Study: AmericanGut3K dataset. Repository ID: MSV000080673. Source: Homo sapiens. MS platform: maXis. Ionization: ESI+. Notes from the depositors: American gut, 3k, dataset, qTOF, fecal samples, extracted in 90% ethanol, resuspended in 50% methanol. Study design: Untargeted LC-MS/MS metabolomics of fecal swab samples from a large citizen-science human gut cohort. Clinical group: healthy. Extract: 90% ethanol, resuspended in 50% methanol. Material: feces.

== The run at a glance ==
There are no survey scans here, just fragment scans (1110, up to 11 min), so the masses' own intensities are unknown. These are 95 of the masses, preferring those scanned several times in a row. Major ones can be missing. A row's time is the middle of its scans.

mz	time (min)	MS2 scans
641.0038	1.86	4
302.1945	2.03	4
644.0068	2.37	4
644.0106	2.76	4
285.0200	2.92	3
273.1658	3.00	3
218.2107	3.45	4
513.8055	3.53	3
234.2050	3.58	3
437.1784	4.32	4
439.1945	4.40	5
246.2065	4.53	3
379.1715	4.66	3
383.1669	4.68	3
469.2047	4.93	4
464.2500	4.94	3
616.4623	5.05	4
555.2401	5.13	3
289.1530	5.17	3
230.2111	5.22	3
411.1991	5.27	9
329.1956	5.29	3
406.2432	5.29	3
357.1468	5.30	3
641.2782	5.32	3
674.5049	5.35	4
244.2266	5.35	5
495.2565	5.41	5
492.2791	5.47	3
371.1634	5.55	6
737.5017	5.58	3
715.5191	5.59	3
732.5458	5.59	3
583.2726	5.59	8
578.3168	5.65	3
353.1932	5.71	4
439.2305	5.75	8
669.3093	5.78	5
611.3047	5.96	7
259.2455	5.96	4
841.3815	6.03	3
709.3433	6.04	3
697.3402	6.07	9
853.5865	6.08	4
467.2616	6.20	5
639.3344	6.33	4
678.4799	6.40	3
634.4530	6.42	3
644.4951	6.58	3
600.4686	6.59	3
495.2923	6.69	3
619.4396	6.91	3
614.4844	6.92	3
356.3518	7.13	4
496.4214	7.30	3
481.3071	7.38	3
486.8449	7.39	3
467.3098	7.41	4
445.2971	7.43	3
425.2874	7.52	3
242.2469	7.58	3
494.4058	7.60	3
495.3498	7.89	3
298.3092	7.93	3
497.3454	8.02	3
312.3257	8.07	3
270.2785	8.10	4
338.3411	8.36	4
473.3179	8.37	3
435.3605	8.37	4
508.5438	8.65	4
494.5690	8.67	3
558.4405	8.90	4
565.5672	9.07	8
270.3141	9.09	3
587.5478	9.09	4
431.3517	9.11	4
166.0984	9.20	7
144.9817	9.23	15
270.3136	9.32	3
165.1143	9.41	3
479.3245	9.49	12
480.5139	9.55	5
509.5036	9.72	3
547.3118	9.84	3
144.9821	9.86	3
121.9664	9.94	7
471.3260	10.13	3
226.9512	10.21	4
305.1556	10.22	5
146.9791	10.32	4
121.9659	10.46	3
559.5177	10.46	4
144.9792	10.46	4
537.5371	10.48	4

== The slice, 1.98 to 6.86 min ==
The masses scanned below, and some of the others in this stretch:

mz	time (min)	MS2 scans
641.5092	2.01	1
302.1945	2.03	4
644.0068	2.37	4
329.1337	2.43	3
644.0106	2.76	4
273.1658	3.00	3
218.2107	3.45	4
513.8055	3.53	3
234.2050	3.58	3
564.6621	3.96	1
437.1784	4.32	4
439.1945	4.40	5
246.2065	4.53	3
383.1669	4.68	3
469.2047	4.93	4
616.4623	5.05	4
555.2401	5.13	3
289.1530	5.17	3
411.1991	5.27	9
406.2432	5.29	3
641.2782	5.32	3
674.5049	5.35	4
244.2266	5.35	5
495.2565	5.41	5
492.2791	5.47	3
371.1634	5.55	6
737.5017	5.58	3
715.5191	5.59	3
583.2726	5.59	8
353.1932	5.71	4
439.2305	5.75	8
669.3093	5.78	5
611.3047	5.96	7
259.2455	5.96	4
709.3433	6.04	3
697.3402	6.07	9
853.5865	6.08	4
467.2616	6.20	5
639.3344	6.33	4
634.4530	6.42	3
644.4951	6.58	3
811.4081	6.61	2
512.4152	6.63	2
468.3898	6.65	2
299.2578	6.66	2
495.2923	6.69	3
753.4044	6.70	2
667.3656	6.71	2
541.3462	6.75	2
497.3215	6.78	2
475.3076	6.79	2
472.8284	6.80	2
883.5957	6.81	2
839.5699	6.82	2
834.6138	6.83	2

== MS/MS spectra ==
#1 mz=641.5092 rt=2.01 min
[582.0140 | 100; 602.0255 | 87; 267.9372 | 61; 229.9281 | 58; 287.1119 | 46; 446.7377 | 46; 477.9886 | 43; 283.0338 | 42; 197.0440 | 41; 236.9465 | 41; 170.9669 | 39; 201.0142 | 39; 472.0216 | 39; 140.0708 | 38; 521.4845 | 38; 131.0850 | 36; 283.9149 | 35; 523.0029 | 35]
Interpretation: Fragments with one fitting formula: 140.0708 C7H10NO2+, 131.0850 C10H11+. Formula: undetermined. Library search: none.

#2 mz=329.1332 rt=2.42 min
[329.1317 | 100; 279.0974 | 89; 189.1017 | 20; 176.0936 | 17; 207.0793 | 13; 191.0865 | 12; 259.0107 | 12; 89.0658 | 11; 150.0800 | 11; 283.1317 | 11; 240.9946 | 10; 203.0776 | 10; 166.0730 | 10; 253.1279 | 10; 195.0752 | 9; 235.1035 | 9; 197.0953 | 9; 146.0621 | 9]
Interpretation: Likely formula C14H20N2O7 ([M+H]+, ion C14H21N2O7+). This scan alone may not settle the call.
Possible structures for C14H20N2O7 [M+H]+ (probability):
CC=C(NC1=C(OC)C(=NCC(=O)O)CC(O)(CO)C1)C(=O)O, p=0.17
COC1=C(NC(C(=O)O)C(C)O)C=C(CO)CC1=NCC(=O)O (in silico), p=0.06
something else, p=0.77
Peak formulas, by exact mass:
166.0730: C8H10N2O2+•
176.0936: C10H12N2O+•
189.1017: C11H13N2O+
195.0752: C9H11N2O3+
279.0974: C13H15N2O5+
329.1317: C14H21N2O7+ (precursor)

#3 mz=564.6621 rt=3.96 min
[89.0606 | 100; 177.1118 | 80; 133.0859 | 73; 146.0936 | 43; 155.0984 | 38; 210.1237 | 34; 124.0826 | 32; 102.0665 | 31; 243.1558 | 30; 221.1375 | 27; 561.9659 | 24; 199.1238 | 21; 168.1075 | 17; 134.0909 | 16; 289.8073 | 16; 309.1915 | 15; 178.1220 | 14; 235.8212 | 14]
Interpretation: Fragments with one fitting formula: 133.0859 C6H13O3+, 89.0606 C4H9O2+. Formula: undetermined. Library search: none.

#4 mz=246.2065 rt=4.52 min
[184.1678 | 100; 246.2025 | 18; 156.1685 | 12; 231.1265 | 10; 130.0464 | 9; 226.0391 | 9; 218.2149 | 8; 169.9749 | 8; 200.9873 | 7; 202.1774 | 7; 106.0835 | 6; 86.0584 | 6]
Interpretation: Composition C13H28NO3+; not identified further. This scan alone may not settle the call.

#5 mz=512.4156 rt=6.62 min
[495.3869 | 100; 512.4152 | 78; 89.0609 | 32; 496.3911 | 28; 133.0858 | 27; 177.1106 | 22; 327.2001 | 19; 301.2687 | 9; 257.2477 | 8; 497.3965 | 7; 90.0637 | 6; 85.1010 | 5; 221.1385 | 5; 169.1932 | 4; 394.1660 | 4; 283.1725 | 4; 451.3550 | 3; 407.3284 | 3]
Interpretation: Ion formula probably C26H58NO8+. This scan alone may not settle the call.
Possible structures for C26H54O8 [M+NH4]+ (probability):
Dodecylheptaglycol, CCCCCCCCCCCCOCCOCCOCCOCCOCCOCCOCCO, p=0.24
something else, p=0.76
Peak formulas, by exact mass:
85.1010: C6H13+
133.0858: C6H13O3+
221.1385: C10H21O5+
257.2477: C16H33O2+
327.2001: C14H31O8+
495.3869: C26H55O8+ (NH3 lost)
512.4152: C26H58NO8+ (precursor)

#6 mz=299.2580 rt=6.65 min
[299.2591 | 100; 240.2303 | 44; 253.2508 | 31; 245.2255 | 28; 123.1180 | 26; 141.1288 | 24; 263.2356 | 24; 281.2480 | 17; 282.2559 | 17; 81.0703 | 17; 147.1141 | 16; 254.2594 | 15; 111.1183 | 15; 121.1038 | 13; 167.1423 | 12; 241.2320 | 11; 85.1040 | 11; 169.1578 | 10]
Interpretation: Composition C18H35O3+; not identified further.

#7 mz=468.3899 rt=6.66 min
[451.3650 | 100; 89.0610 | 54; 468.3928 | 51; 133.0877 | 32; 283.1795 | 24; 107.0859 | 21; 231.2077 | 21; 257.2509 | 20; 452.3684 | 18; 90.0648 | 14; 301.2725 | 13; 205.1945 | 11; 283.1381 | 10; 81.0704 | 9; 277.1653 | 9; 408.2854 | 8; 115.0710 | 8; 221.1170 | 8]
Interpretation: Fragments with one fitting formula: 107.0859 C8H11+, 81.0704 C6H9+. Formula: undetermined. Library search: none.

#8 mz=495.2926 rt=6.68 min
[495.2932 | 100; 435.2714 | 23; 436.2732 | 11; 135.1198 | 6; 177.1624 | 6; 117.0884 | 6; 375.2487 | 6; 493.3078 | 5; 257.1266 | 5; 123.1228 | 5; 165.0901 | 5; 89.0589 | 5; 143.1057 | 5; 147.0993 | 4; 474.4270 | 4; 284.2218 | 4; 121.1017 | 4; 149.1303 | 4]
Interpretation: Ion formula probably C25H44NaO8+.

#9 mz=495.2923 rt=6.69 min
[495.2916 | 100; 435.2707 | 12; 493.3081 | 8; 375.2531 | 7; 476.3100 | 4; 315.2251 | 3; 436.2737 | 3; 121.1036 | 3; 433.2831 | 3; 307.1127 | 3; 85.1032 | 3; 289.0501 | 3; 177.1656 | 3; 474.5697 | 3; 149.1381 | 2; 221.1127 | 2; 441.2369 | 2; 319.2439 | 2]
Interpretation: Ion formula probably C25H44NaO8+. This scan alone may not settle the call.

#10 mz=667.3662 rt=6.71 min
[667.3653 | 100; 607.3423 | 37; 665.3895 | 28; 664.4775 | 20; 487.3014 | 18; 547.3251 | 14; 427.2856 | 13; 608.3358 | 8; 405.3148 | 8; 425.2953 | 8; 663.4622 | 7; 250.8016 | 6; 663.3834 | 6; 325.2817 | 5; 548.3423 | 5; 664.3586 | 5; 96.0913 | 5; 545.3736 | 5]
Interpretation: Precursor loses C2H4O2 to 607.3423, C6H12O6 to 487.3014. Formula: undetermined. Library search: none.

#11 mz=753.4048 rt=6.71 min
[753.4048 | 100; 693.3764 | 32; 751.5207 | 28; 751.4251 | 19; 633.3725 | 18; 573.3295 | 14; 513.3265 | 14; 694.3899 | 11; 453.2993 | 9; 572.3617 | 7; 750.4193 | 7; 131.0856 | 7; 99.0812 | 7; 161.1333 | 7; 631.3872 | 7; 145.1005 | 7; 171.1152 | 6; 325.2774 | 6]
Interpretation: Fragments with one fitting formula: 145.1005 C11H13+, 131.0856 C10H11+, 99.0812 C6H11O+. Formula: undetermined. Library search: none.

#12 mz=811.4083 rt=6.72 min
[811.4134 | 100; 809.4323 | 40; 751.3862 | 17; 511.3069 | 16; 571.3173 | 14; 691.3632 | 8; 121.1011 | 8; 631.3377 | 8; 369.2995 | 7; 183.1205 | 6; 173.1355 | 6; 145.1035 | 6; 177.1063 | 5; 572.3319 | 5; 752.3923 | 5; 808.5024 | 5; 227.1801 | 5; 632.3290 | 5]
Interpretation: Precursor loses C2H4O2 to 751.3862. Fragments with one fitting formula: 121.1011 C9H13+. Formula: undetermined. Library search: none.

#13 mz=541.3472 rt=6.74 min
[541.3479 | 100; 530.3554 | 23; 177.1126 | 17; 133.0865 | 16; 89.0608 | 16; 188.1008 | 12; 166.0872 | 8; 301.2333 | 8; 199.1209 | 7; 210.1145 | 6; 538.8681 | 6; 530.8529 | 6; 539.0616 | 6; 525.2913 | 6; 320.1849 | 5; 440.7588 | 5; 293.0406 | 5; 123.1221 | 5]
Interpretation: Fragments with one fitting formula: 133.0865 C6H13O3+. Formula: undetermined. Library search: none.

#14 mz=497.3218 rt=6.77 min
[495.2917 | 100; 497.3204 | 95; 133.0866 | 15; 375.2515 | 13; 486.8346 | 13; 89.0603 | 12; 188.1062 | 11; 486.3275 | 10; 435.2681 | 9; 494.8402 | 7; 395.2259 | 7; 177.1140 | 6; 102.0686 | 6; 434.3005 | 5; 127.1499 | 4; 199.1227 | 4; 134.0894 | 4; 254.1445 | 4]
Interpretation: Fragments with one fitting formula: 133.0866 C6H13O3+, 89.0603 C4H9O2+. Formula: undetermined. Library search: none.

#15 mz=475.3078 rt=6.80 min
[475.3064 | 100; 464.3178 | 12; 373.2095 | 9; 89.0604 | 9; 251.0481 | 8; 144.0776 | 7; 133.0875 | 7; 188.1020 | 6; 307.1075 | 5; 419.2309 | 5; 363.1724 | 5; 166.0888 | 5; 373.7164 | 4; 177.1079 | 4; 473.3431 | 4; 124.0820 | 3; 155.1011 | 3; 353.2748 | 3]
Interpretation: Fragments with one fitting formula: 89.0604 C4H9O2+. Formula: undetermined. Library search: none.

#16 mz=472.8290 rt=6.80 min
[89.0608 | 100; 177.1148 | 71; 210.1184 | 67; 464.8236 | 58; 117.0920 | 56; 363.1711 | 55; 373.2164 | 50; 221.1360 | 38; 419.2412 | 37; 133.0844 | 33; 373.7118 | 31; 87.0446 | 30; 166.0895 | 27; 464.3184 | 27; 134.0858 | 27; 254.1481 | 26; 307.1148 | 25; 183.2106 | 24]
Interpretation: Fragments with one fitting formula: 87.0446 C4H7O2+. Formula: undetermined. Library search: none.

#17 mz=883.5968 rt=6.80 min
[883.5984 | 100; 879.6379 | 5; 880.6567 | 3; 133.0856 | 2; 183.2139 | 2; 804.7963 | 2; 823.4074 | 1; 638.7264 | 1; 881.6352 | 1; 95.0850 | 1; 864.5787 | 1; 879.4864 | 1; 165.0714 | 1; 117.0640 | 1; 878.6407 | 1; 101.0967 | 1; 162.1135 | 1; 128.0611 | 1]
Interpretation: Ion formula probably C43H88NaO16+. Another ion of the same compound would help confirm this.

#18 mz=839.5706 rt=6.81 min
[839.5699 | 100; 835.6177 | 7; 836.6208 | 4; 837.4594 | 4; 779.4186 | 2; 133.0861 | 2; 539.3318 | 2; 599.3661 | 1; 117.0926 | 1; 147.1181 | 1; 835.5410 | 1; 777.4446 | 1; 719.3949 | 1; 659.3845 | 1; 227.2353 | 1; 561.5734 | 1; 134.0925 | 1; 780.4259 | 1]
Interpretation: Ion formula probably C41H84NaO15+. Another ion of the same compound would help confirm this.

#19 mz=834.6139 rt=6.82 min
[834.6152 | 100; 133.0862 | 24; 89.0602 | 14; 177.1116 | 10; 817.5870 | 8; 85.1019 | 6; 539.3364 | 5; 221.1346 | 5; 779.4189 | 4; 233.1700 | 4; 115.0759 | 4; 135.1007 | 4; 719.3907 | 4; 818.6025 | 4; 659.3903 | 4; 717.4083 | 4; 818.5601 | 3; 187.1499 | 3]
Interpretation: Likely formula C41H84O15 ([M+NH4]+, ion C41H88NO15+).
Possible structures for C41H84O15 [M+NH4]+ (probability):
CCCCCCCCCCCCCOCCOCCOCCOCCOCCOCCOCCOCCOCCOCCOCCOCCOCCOCCO, p=0.45
CC(C)CCCCCCCCCCOCCOCCOCCOCCOCCOCCOCCOCCOCCOCCOCCOCCOCCOCCO, p=0.03
something else, p=0.52
Peak formulas, by exact mass:
85.1019: C6H13+
89.0602: C4H9O2+
115.0759: C6H11O2+
133.0862: C6H13O3+
135.1007: C6H15O3+
177.1116: C8H17O4+
817.5870: C41H85O15+ (NH3 lost)
834.6152: C41H88NO15+ (precursor)

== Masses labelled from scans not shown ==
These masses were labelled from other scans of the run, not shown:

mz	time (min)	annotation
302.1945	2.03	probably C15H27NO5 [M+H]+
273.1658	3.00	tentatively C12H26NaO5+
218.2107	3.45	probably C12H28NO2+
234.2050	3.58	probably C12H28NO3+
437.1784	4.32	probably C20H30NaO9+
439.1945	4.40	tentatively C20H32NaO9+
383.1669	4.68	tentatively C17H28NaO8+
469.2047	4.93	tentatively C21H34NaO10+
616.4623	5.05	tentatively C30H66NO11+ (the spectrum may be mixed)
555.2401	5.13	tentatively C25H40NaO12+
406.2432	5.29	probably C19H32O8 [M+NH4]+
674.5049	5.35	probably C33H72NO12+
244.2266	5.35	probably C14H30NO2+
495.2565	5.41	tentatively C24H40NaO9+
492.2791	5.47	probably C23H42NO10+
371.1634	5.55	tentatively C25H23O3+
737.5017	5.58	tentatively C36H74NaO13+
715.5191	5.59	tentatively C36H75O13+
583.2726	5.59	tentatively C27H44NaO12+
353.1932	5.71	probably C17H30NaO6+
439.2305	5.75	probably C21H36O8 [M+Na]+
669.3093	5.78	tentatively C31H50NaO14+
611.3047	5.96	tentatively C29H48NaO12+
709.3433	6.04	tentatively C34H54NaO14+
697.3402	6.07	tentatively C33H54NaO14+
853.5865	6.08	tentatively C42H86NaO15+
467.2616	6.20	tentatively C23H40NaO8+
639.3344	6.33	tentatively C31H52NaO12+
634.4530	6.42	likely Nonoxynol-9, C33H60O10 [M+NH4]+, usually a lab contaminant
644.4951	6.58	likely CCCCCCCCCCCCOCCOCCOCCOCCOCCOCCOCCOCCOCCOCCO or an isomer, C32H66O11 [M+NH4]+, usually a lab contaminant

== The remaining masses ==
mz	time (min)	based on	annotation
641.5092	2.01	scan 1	not assigned
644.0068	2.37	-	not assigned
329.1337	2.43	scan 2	probably C14H20N2O7 [M+H]+
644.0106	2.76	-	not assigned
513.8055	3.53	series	likely an ethoxylated polymer, in a series with steps of C2H4O
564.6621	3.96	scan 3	not assigned
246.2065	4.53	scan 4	probably C13H28NO3+
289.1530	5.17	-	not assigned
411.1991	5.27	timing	probably [M+Na]+ of the molecule that gives 406.2432 (C19H32O8)
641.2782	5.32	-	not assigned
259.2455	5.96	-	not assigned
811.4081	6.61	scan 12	not assigned
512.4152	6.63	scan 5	tentatively C26H58NO8+, in a PEG-type series, so probably a contaminant
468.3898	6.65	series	likely an ethoxylated polymer, in a series with steps of C2H4O
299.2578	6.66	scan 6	probably C18H35O3+
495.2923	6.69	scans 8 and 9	tentatively C25H44NaO8+
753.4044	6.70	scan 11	not assigned
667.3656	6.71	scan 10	not assigned
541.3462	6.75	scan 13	not assigned
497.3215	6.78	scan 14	not assigned
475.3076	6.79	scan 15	not assigned
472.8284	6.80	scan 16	not assigned
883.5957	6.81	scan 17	tentatively C43H88NaO16+
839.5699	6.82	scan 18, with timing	probably [M+Na]+ of the molecule that gives 834.6138 (C41H84O15), in a PEG-type series, so probably a contaminant
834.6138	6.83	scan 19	probably C41H84O15 [M+NH4]+, in a PEG-type series, so probably a contaminant

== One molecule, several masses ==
- At 5.29 min, 2 masses probably come from one molecule, C19H32O8: 406.2432 [M+NH4]+ and 411.1991 [M+Na]+.
- At 6.83 min, 2 masses probably come from one molecule, C41H84O15, in a PEG-type series, so probably a contaminant: 834.6138 [M+NH4]+ and 839.5699 [M+Na]+.